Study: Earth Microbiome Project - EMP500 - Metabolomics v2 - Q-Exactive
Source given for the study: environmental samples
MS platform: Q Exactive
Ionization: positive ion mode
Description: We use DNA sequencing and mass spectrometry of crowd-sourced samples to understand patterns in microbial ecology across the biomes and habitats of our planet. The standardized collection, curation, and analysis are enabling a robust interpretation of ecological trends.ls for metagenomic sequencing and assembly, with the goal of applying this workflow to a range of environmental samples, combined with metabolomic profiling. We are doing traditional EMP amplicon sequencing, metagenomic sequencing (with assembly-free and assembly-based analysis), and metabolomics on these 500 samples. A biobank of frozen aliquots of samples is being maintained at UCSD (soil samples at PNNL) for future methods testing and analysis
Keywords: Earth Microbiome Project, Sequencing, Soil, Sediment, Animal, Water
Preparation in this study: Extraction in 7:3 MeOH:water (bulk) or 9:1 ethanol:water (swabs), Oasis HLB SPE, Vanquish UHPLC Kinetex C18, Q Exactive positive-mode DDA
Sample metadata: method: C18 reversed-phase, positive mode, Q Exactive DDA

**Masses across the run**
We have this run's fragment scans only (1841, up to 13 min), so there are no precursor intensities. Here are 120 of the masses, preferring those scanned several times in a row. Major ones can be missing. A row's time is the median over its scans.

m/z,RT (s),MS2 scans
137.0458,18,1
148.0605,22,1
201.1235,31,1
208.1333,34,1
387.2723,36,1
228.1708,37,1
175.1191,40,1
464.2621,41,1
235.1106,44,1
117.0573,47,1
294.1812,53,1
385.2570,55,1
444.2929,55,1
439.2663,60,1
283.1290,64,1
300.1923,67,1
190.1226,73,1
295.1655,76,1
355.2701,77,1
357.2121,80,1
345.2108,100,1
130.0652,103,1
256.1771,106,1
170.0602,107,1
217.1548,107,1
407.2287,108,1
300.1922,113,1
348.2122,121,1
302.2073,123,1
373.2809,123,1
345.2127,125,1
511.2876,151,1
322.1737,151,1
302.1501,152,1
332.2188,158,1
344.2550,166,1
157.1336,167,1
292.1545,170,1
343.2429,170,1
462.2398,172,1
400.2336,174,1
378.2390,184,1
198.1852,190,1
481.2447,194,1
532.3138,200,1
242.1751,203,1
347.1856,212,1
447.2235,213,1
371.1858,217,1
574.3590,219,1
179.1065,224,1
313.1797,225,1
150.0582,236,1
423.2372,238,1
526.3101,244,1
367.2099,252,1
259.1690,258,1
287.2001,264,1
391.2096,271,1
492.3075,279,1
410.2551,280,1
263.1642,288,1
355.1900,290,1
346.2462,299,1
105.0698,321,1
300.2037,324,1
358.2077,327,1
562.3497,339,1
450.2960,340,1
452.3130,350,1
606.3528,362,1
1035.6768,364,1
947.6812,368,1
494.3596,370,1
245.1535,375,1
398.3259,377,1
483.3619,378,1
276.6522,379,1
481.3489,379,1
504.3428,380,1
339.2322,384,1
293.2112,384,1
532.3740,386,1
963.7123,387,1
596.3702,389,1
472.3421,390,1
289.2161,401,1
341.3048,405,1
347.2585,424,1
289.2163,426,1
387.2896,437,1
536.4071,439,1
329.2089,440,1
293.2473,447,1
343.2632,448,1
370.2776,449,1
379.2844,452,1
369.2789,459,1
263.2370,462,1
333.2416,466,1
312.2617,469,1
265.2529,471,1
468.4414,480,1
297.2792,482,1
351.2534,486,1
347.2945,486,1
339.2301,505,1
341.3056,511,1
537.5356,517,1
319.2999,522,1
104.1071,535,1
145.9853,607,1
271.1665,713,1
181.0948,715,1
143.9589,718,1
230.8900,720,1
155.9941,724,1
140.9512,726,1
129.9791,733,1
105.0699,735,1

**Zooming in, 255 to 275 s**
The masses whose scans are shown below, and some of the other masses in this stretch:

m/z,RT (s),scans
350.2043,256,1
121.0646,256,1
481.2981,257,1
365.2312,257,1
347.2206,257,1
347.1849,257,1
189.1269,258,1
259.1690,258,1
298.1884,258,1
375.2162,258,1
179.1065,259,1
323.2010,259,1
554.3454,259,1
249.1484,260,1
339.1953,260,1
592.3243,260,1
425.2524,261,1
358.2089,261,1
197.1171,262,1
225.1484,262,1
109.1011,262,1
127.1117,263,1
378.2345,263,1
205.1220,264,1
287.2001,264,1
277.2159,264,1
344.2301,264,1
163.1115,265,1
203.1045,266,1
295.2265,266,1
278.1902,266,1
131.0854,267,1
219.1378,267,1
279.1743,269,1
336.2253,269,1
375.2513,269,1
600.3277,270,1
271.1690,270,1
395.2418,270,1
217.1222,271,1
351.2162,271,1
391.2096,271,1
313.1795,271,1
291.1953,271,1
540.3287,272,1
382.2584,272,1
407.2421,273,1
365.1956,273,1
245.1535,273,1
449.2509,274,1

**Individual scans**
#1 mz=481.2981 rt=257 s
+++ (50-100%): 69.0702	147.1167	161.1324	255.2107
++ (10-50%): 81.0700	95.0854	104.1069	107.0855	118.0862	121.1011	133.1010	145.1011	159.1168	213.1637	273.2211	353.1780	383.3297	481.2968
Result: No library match. Formula: undetermined. Fragments with one fitting formula: 161.1324 C12H17+, 159.1168 C12H15+, 147.1167 C11H15+, 145.1011 C11H13+, 133.1010 C10H13+, 121.1011 C9H13+, 118.0862 C5H12NO2+, 107.0855 C8H11+, 104.1069 C5H14NO+, 95.0854 C7H11+, 81.0700 C6H9+, 69.0702 C5H9+.

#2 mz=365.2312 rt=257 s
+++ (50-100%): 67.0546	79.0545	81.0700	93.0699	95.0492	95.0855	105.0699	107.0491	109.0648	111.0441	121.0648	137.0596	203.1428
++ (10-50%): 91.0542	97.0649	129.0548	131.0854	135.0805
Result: Best ion formula, uncertain: C21H33O5+. A better scan would help confirm this.
Fragment ions: 67.0546 = C5H7+; 79.0545 = C6H7+; 81.0700 = C6H9+; 91.0542 = C7H7+; 93.0699 = C7H9+; 95.0492 = C6H7O+; 95.0855 = C7H11+; 97.0649 = C6H9O+; 105.0699 = C8H9+; 107.0491 = C7H7O+; 109.0648 = C7H9O+; 111.0441 = C6H7O2+; 121.0648 = C8H9O+; 129.0548 = C6H9O3+; 131.0854 = C10H11+; 135.0805 = C9H11O+; 137.0596 = C8H9O2+; 203.1428 = C14H19O+ (loss of C7H14O4)

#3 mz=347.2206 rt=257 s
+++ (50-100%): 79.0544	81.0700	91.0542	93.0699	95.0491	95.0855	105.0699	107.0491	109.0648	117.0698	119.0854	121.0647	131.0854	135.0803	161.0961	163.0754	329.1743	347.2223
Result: Best ion formula, uncertain: C21H31O4+.
Fragment ions: 79.0544 = C6H7+; 81.0700 = C6H9+; 91.0542 = C7H7+; 93.0699 = C7H9+; 95.0491 = C6H7O+; 95.0855 = C7H11+; 105.0699 = C8H9+; 107.0491 = C7H7O+; 109.0648 = C7H9O+; 117.0698 = C9H9+; 119.0854 = C9H11+; 121.0647 = C8H9O+; 131.0854 = C10H11+; 135.0803 = C9H11O+; 161.0961 = C11H13O+ (loss of C10H18O3); 163.0754 = C10H11O2+ (loss of C11H20O2); 347.2223 = C21H31O4+ precursor

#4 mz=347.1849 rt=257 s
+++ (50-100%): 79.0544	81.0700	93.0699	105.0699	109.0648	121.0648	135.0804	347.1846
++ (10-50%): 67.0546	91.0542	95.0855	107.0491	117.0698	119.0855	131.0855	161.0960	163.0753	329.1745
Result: Composition C20H27O5+; not identified further.
Fragment ions: 67.0546 = C5H7+; 79.0544 = C6H7+; 81.0700 = C6H9+; 91.0542 = C7H7+; 93.0699 = C7H9+; 95.0855 = C7H11+; 105.0699 = C8H9+; 107.0491 = C7H7O+; 109.0648 = C7H9O+; 117.0698 = C9H9+; 119.0855 = C9H11+; 121.0648 = C8H9O+; 131.0855 = C10H11+; 135.0804 = C9H11O+; 161.0960 = C11H13O+ (loss of C9H14O4); 163.0753 = C10H11O2+ (loss of C10H16O3); 329.1745 = C20H25O4+ (loss of H2O); 347.1846 = C20H27O5+ precursor

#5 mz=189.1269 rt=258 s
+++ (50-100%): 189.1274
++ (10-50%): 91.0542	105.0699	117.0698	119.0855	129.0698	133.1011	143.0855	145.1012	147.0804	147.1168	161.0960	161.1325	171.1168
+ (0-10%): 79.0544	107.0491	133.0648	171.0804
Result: Level 3: related to the [M+H-2H2O]+ ion of Dihydrojasmonic Acid, CCCCCC1C(=O)CCC1CC(=O)O, with +C (+12.0000 Da). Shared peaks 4, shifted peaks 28. That gives C13H17O+. The scaffold is a hypothesis.
Fragment ions: 79.0544 = C6H7+ (loss of C7H10O); 91.0542 = C7H7+ (loss of C6H10O); 105.0699 = C8H9+ (loss of C5H8O); 107.0491 = C7H7O+ (loss of C6H10); 117.0698 = C9H9+ (loss of C4H8O); 119.0855 = C9H11+ (loss of C4H6O); 129.0698 = C10H9+ (loss of C3H8O); 133.0648 = C9H9O+ (loss of C4H8); 133.1011 = C10H13+ (loss of C3H4O); 143.0855 = C11H11+ (loss of C2H6O); 145.1012 = C11H13+ (loss of C2H4O); 147.0804 = C10H11O+ (loss of C3H6); 147.1168 = C11H15+ (loss of C2H2O); 161.0960 = C11H13O+ (loss of C2H4); 161.1325 = C12H17+ (loss of CO); 171.1168 = C13H15+ (loss of H2O); 189.1274 = C13H17O+ precursor

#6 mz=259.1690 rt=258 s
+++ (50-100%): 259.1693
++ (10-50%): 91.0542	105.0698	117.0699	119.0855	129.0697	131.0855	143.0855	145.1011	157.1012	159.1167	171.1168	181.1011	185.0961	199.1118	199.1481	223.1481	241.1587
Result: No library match. Formula: undetermined. Losses from the precursor: H2O to 241.1587, 2 H2O to 223.1481, C2H4O2 to 199.1481. Fragments with one fitting formula: 171.1168 C13H15+, 159.1167 C12H15+, 157.1012 C12H13+, 145.1011 C11H13+, 143.0855 C11H11+, 131.0855 C10H11+, 129.0697 C10H9+, 119.0855 C9H11+, 117.0699 C9H9+, 105.0698 C8H9+, 91.0542 C7H7+.

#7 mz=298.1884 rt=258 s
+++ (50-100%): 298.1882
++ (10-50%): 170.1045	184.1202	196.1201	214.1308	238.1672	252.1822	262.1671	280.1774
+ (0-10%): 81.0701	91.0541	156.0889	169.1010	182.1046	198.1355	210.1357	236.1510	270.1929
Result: Best ion formula, uncertain: C20H25O2+. What was isolated is the M+1 isotope of that ion.

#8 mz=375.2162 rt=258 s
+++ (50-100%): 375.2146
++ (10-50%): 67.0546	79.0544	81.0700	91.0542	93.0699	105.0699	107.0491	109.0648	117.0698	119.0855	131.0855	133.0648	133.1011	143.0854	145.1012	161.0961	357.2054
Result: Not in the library, but it fragments like Bufarenogin (CC12CCC(O)CC1CCC1C2C(=O)C(O)C2(C)C(c3ccc(=O)oc3)CCC12O) offset by -42.0106 = -C2H2O. (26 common, 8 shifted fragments) That gives C22H30O5 ([M+H]+). Treat the relationship as a lead only.
Fragment ions: 67.0546 = C5H7+; 79.0544 = C6H7+; 81.0700 = C6H9+; 91.0542 = C7H7+; 93.0699 = C7H9+; 105.0699 = C8H9+; 107.0491 = C7H7O+; 109.0648 = C7H9O+; 117.0698 = C9H9+; 119.0855 = C9H11+; 131.0855 = C10H11+; 133.0648 = C9H9O+; 133.1011 = C10H13+; 143.0854 = C11H11+; 145.1012 = C11H13+; 161.0961 = C11H13O+; 357.2054 = C22H29O4+ (loss of H2O); 375.2146 = C22H31O5+ precursor

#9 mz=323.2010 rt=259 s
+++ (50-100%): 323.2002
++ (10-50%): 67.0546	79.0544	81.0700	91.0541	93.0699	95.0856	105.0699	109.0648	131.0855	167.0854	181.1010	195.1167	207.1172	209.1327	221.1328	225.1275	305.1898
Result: Composition C22H27O2+; not identified further.
Fragment ions: 67.0546 = C5H7+; 79.0544 = C6H7+; 81.0700 = C6H9+; 91.0541 = C7H7+; 93.0699 = C7H9+; 95.0856 = C7H11+; 105.0699 = C8H9+; 109.0648 = C7H9O+; 131.0855 = C10H11+ (loss of C12H16O2); 167.0854 = C13H11+ (loss of C9H16O2); 181.1010 = C14H13+ (loss of C8H14O2); 195.1167 = C15H15+ (loss of C7H12O2); 207.1172 = C16H15+ (loss of C6H12O2); 209.1327 = C16H17+ (loss of C6H10O2); 221.1328 = C17H17+ (loss of C5H10O2); 225.1275 = C16H17O+ (loss of C6H10O); 305.1898 = C22H25O+ (loss of H2O); 323.2002 = C22H27O2+ precursor

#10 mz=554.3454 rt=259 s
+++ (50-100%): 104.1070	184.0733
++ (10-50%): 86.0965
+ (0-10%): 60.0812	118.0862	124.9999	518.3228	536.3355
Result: Tentatively the lipid PC 18:0;O (C26H52NO9P, [M+H]+).
Fragment ions: 60.0812 = C3H10N+; 86.0965 = C5H12N+; 104.1070 = C5H14NO+; 118.0862 = C5H12NO2+; 124.9999 = C2H6O4P+; 184.0733 = C5H15NO4P+; 518.3228 = C26H49NO7P+ (loss of 2 H2O); 536.3355 = C26H51NO8P+ (loss of H2O)

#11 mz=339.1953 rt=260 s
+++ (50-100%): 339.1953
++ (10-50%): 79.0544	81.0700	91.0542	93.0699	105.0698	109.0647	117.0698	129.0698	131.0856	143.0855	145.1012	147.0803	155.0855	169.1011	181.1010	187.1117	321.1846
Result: Comes out with scan 8, and the two masses fit one molecule, C22H30O5, as [M+H]+ there and [M+H-2H2O]+ here. So this ion is probably C22H27O3+.
Fragment ions: 79.0544 = C6H7+; 81.0700 = C6H9+; 91.0542 = C7H7+; 93.0699 = C7H9+; 105.0698 = C8H9+; 109.0647 = C7H9O+; 117.0698 = C9H9+; 129.0698 = C10H9+; 131.0856 = C10H11+; 143.0855 = C11H11+ (loss of C11H16O3); 145.1012 = C11H13+ (loss of C11H14O3); 147.0803 = C10H11O+ (loss of C12H16O2); 155.0855 = C12H11+ (loss of C10H16O3); 169.1011 = C13H13+ (loss of C9H14O3); 181.1010 = C14H13+ (loss of C8H14O3); 187.1117 = C13H15O+ (loss of C9H12O2); 321.1846 = C22H25O2+ (loss of H2O); 339.1953 = C22H27O3+ precursor

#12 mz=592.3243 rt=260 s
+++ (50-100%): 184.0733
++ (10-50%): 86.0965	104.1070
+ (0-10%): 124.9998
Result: [M+H]+ of C28H50NO10P; a weak lead is 2-(prostaglandin H2)-glycero-3-phosphocholine, CCCCCC(O)C=CC1C2CC(OO2)C1CC=CCCCC(=O)OC(CO)COP(=O)([O-])OCC[N+](C)(C)C or something close to it. Likely class: Fatty Acyls.
Fragment ions: 86.0965 = C5H12N+; 104.1070 = C5H14NO+; 124.9998 = C2H6O4P+; 184.0733 = C5H15NO4P+
Structure candidates for C28H50NO10P [M+H]+, most likely first: 2-(prostaglandin H2)-glycero-3-phosphocholine, CCCCCC(O)C=CC1C2CC(OO2)C1CC=CCCCC(=O)OC(CO)COP(=O)([O-])OCC[N+](C)(C)C 16%; 2-(prostaglandin E2)-glycero-3-phosphocholine, CCCCCC(O)C=CC1C(O)CC(=O)C1CC=CCCCC(=O)OC(CO)COP(=O)([O-])OCC[N+](C)(C)C 12%; not listed 72%

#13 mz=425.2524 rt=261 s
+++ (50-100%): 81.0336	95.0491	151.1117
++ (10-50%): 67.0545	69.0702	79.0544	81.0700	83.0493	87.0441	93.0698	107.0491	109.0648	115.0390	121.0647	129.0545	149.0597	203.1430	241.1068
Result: Best ion formula, uncertain: C23H37O7+.
Fragment ions: 67.0545 = C5H7+; 69.0702 = C5H9+; 79.0544 = C6H7+; 81.0336 = C5H5O+; 81.0700 = C6H9+; 83.0493 = C5H7O+; 87.0441 = C4H7O2+; 93.0698 = C7H9+; 95.0491 = C6H7O+; 107.0491 = C7H7O+; 109.0648 = C7H9O+; 115.0390 = C5H7O3+; 121.0647 = C8H9O+; 129.0545 = C6H9O3+; 149.0597 = C9H9O2+; 151.1117 = C10H15O+; 203.1430 = C14H19O+; 241.1068 = C12H17O5+ (loss of C11H20O2)

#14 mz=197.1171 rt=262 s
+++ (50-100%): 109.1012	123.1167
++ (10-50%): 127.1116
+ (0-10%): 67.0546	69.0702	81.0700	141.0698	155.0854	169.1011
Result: Composition C11H17O3+; not identified further.
Fragment ions: 67.0546 = C5H7+ (loss of C6H10O3); 69.0702 = C5H9+ (loss of C6H8O3); 81.0700 = C6H9+ (loss of C5H8O3); 109.1012 = C8H13+ (loss of C3H4O3); 123.1167 = C9H15+ (loss of C2H2O3); 127.1116 = C8H15O+ (loss of C3H2O2)

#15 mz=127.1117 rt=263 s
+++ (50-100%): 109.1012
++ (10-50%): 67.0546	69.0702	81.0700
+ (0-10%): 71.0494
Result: Composition C8H15O+; not identified further.
Fragment ions: 67.0546 = C5H7+ (loss of C3H8O); 69.0702 = C5H9+ (loss of C3H6O); 71.0494 = C4H7O+ (loss of C4H8); 81.0700 = C6H9+ (loss of C2H6O); 109.1012 = C8H13+ (loss of H2O)

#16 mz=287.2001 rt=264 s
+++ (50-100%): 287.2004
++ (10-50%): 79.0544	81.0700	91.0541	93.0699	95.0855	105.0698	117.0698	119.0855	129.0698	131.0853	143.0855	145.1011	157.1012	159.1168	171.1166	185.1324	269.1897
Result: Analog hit: Carboprostacyclin | CCCCCC(O)C=CC1C(O)CC2CC(=CCCCC(=O)O)CC21 | [M+H-2H2O]+ | delta -28.0313 | -C2H4. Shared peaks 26, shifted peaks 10. Ion formula C19H27O2+. The formula is firmer than the structure.
Fragment ions: 79.0544 = C6H7+; 81.0700 = C6H9+; 91.0541 = C7H7+ (loss of C12H20O2); 93.0699 = C7H9+ (loss of C12H18O2); 95.0855 = C7H11+ (loss of C12H16O2); 105.0698 = C8H9+ (loss of C11H18O2); 117.0698 = C9H9+ (loss of C10H18O2); 119.0855 = C9H11+ (loss of C10H16O2); 129.0698 = C10H9+ (loss of C9H18O2); 131.0853 = C10H11+ (loss of C9H16O2); 143.0855 = C11H11+ (loss of C8H16O2); 145.1011 = C11H13+ (loss of C8H14O2); 157.1012 = C12H13+ (loss of C7H14O2); 159.1168 = C12H15+ (loss of C7H12O2); 171.1166 = C13H15+ (loss of C6H12O2); 185.1324 = C14H17+ (loss of C5H10O2); 269.1897 = C19H25O+ (loss of H2O); 287.2004 = C19H27O2+ precursor

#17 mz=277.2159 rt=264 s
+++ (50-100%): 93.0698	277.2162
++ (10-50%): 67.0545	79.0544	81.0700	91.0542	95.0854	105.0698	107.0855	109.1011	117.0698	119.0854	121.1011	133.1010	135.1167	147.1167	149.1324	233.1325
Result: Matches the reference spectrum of FA 18:4: C18H28O2, ion [M+H]+. Class: fatty acid.
Fragment ions: 67.0545 = C5H7+; 79.0544 = C6H7+ (loss of C12H22O2); 81.0700 = C6H9+ (loss of C12H20O2); 91.0542 = C7H7+ (loss of C11H22O2); 93.0698 = C7H9+ (loss of C11H20O2); 95.0854 = C7H11+ (loss of C11H18O2); 105.0698 = C8H9+ (loss of C10H20O2); 107.0855 = C8H11+ (loss of C10H18O2); 109.1011 = C8H13+ (loss of C10H16O2); 117.0698 = C9H9+ (loss of C9H20O2); 119.0854 = C9H11+ (loss of C9H18O2); 121.1011 = C9H13+ (loss of C9H16O2); 133.1010 = C10H13+ (loss of C8H16O2); 135.1167 = C10H15+ (loss of C8H14O2); 147.1167 = C11H15+ (loss of C7H14O2); 149.1324 = C11H17+ (loss of C7H12O2); 277.2162 = C18H29O2+ precursor

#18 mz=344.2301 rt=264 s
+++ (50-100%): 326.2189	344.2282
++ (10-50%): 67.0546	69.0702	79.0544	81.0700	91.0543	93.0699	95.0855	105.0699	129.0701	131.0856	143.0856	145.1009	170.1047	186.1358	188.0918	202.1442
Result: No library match. Formula: undetermined. Losses from the precursor: H2O to 326.2189. Fragments with one fitting formula: 145.1009 C11H13+, 143.0856 C11H11+, 131.0856 C10H11+, 129.0701 C10H9+, 105.0699 C8H9+, 95.0855 C7H11+, 93.0699 C7H9+, 91.0543 C7H7+, 81.0700 C6H9+, 79.0544 C6H7+, 69.0702 C5H9+, 67.0546 C5H7+.

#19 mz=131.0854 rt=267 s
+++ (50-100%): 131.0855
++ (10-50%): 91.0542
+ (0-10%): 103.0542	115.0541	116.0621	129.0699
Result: Composition C10H11+; not identified further.
Fragment ions: 91.0542 = C7H7+ (loss of C3H4); 103.0542 = C8H7+ (loss of C2H4); 115.0541 = C9H7+ (loss of CH4); 116.0621 = C9H8+•; 131.0855 = C10H11+ precursor

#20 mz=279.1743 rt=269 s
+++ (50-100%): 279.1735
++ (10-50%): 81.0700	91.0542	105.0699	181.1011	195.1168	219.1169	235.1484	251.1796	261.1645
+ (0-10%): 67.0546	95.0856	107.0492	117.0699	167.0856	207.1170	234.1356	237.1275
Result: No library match. Formula: undetermined. Losses from the precursor: H2O to 261.1645, CO to 251.1796, C3H6 to 237.1275. Fragments with one fitting formula: 117.0699 C9H9+, 107.0492 C7H7O+, 105.0699 C8H9+, 95.0856 C7H11+, 91.0542 C7H7+, 81.0700 C6H9+, 67.0546 C5H7+.

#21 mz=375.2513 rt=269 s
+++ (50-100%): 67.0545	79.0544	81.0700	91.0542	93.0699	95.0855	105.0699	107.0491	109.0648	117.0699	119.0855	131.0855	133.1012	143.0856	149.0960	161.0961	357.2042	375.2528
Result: Likely formula C23H34O4 ([M+H]+, ion C23H35O4+).
Fragment ions: 67.0545 = C5H7+; 79.0544 = C6H7+; 81.0700 = C6H9+; 91.0542 = C7H7+; 93.0699 = C7H9+; 95.0855 = C7H11+; 105.0699 = C8H9+; 107.0491 = C7H7O+; 109.0648 = C7H9O+; 117.0699 = C9H9+; 119.0855 = C9H11+; 131.0855 = C10H11+; 133.1012 = C10H13+; 143.0856 = C11H11+; 149.0960 = C10H13O+; 161.0961 = C11H13O+; 375.2528 = C23H35O4+ precursor

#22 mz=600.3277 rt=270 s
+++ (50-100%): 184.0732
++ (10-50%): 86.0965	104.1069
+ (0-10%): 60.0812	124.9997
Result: Likely formula C30H50NO9P ([M+H]+, ion C30H51NO9P+). Likely class: Glycerophospholipids.
Fragment ions: 60.0812 = C3H10N+; 86.0965 = C5H12N+; 104.1069 = C5H14NO+; 124.9997 = C2H6O4P+; 184.0732 = C5H15NO4P+

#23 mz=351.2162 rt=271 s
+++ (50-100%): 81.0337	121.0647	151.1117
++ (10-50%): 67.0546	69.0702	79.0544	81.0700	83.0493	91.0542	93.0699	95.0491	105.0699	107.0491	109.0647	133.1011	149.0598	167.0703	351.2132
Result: Composition C20H31O5+; not identified further.
Fragment ions: 67.0546 = C5H7+; 69.0702 = C5H9+; 79.0544 = C6H7+; 81.0337 = C5H5O+; 81.0700 = C6H9+; 83.0493 = C5H7O+; 91.0542 = C7H7+; 93.0699 = C7H9+; 95.0491 = C6H7O+; 105.0699 = C8H9+; 107.0491 = C7H7O+; 109.0647 = C7H9O+; 121.0647 = C8H9O+; 133.1011 = C10H13+; 149.0598 = C9H9O2+; 151.1117 = C10H15O+; 167.0703 = C9H11O3+ (loss of C11H20O2); 351.2132 = C20H31O5+ precursor

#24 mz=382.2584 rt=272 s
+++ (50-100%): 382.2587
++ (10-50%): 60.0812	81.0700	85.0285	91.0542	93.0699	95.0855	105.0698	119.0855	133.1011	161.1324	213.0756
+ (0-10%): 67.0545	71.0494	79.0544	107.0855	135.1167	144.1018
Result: Fragments are those of a acylcarnitine. Mass fits CAR 14:3;O, C21H35NO5, as [M+H]+.
Fragment ions: 60.0812 = C3H10N+; 67.0545 = C5H7+; 71.0494 = C4H7O+; 79.0544 = C6H7+; 81.0700 = C6H9+; 85.0285 = C4H5O2+; 91.0542 = C7H7+; 93.0699 = C7H9+; 95.0855 = C7H11+; 105.0698 = C8H9+; 107.0855 = C8H11+; 119.0855 = C9H11+; 133.1011 = C10H13+; 135.1167 = C10H15+; 144.1018 = C7H14NO2+; 161.1324 = C12H17+; 213.0756 = C10H13O5+ (loss of C11H23N); 382.2587 = C21H36NO5+ precursor

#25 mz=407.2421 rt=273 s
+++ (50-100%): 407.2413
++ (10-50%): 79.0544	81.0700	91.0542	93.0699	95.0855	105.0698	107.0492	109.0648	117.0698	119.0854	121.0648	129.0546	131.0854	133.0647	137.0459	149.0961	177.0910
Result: Likely formula C23H34O6 ([M+H]+, ion C23H35O6+).
Fragment ions: 79.0544 = C6H7+; 81.0700 = C6H9+; 91.0542 = C7H7+; 93.0699 = C7H9+; 95.0855 = C7H11+; 105.0698 = C8H9+; 107.0492 = C7H7O+; 109.0648 = C7H9O+; 117.0698 = C9H9+; 119.0854 = C9H11+; 121.0648 = C8H9O+; 129.0546 = C6H9O3+; 131.0854 = C10H11+; 133.0647 = C9H9O+; 149.0961 = C10H13O+; 177.0910 = C11H13O2+; 407.2413 = C23H35O6+ precursor

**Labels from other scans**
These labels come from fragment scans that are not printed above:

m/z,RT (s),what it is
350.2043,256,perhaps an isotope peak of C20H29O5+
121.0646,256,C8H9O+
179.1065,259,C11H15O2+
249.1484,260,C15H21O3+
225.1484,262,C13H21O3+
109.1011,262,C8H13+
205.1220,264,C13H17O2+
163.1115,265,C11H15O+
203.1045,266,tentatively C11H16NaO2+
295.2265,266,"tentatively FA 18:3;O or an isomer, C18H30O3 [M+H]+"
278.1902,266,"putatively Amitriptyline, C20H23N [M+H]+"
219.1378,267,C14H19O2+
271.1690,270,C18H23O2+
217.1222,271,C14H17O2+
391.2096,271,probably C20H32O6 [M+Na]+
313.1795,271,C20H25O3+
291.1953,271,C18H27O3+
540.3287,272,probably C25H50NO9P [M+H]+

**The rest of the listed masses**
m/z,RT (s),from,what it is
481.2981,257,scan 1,unknown
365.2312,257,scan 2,tentatively C21H33O5+
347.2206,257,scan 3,tentatively C21H31O4+
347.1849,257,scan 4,C20H27O5+
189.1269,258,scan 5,C13H17O+
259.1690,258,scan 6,unknown
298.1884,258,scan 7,perhaps an isotope peak of C20H25O2+
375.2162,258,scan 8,probably C22H30O5 [M+H]+
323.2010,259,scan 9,C22H27O2+
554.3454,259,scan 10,"tentatively PC 18:0;O, C26H52NO9P [M+H]+"
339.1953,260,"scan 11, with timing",probably [M+H-2H2O]+ of the molecule that gives 375.2162 (C22H30O5)
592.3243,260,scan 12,"tentatively 2-(prostaglandin H2)-glycero-3-phosphocholine or an isomer, C28H50NO10P [M+H]+"
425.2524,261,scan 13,tentatively C23H37O7+
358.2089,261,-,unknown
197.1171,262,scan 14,C11H17O3+
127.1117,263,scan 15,C8H15O+
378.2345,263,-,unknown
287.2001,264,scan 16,C19H27O2+
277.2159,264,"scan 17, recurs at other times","putatively FA 18:4, C18H28O2 [M+H]+ (perhaps background, or a peak's tail)"
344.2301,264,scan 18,unknown
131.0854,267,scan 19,C10H11+
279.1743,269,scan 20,unknown
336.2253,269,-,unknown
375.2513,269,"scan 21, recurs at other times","probably C23H34O4 [M+H]+ (perhaps background, or a peak's tail)"
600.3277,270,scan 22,probably C30H50NO9P [M+H]+
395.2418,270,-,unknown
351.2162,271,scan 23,C20H31O5+
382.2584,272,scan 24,"CAR 14:3;O, C21H35NO5 [M+H]+"
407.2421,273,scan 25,probably C23H34O6 [M+H]+
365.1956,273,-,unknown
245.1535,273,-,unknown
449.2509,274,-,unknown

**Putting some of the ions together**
- At 258 s, 2 masses probably come from one molecule, C22H30O5: 375.2162 [M+H]+ and 339.1953 [M+H-2H2O]+.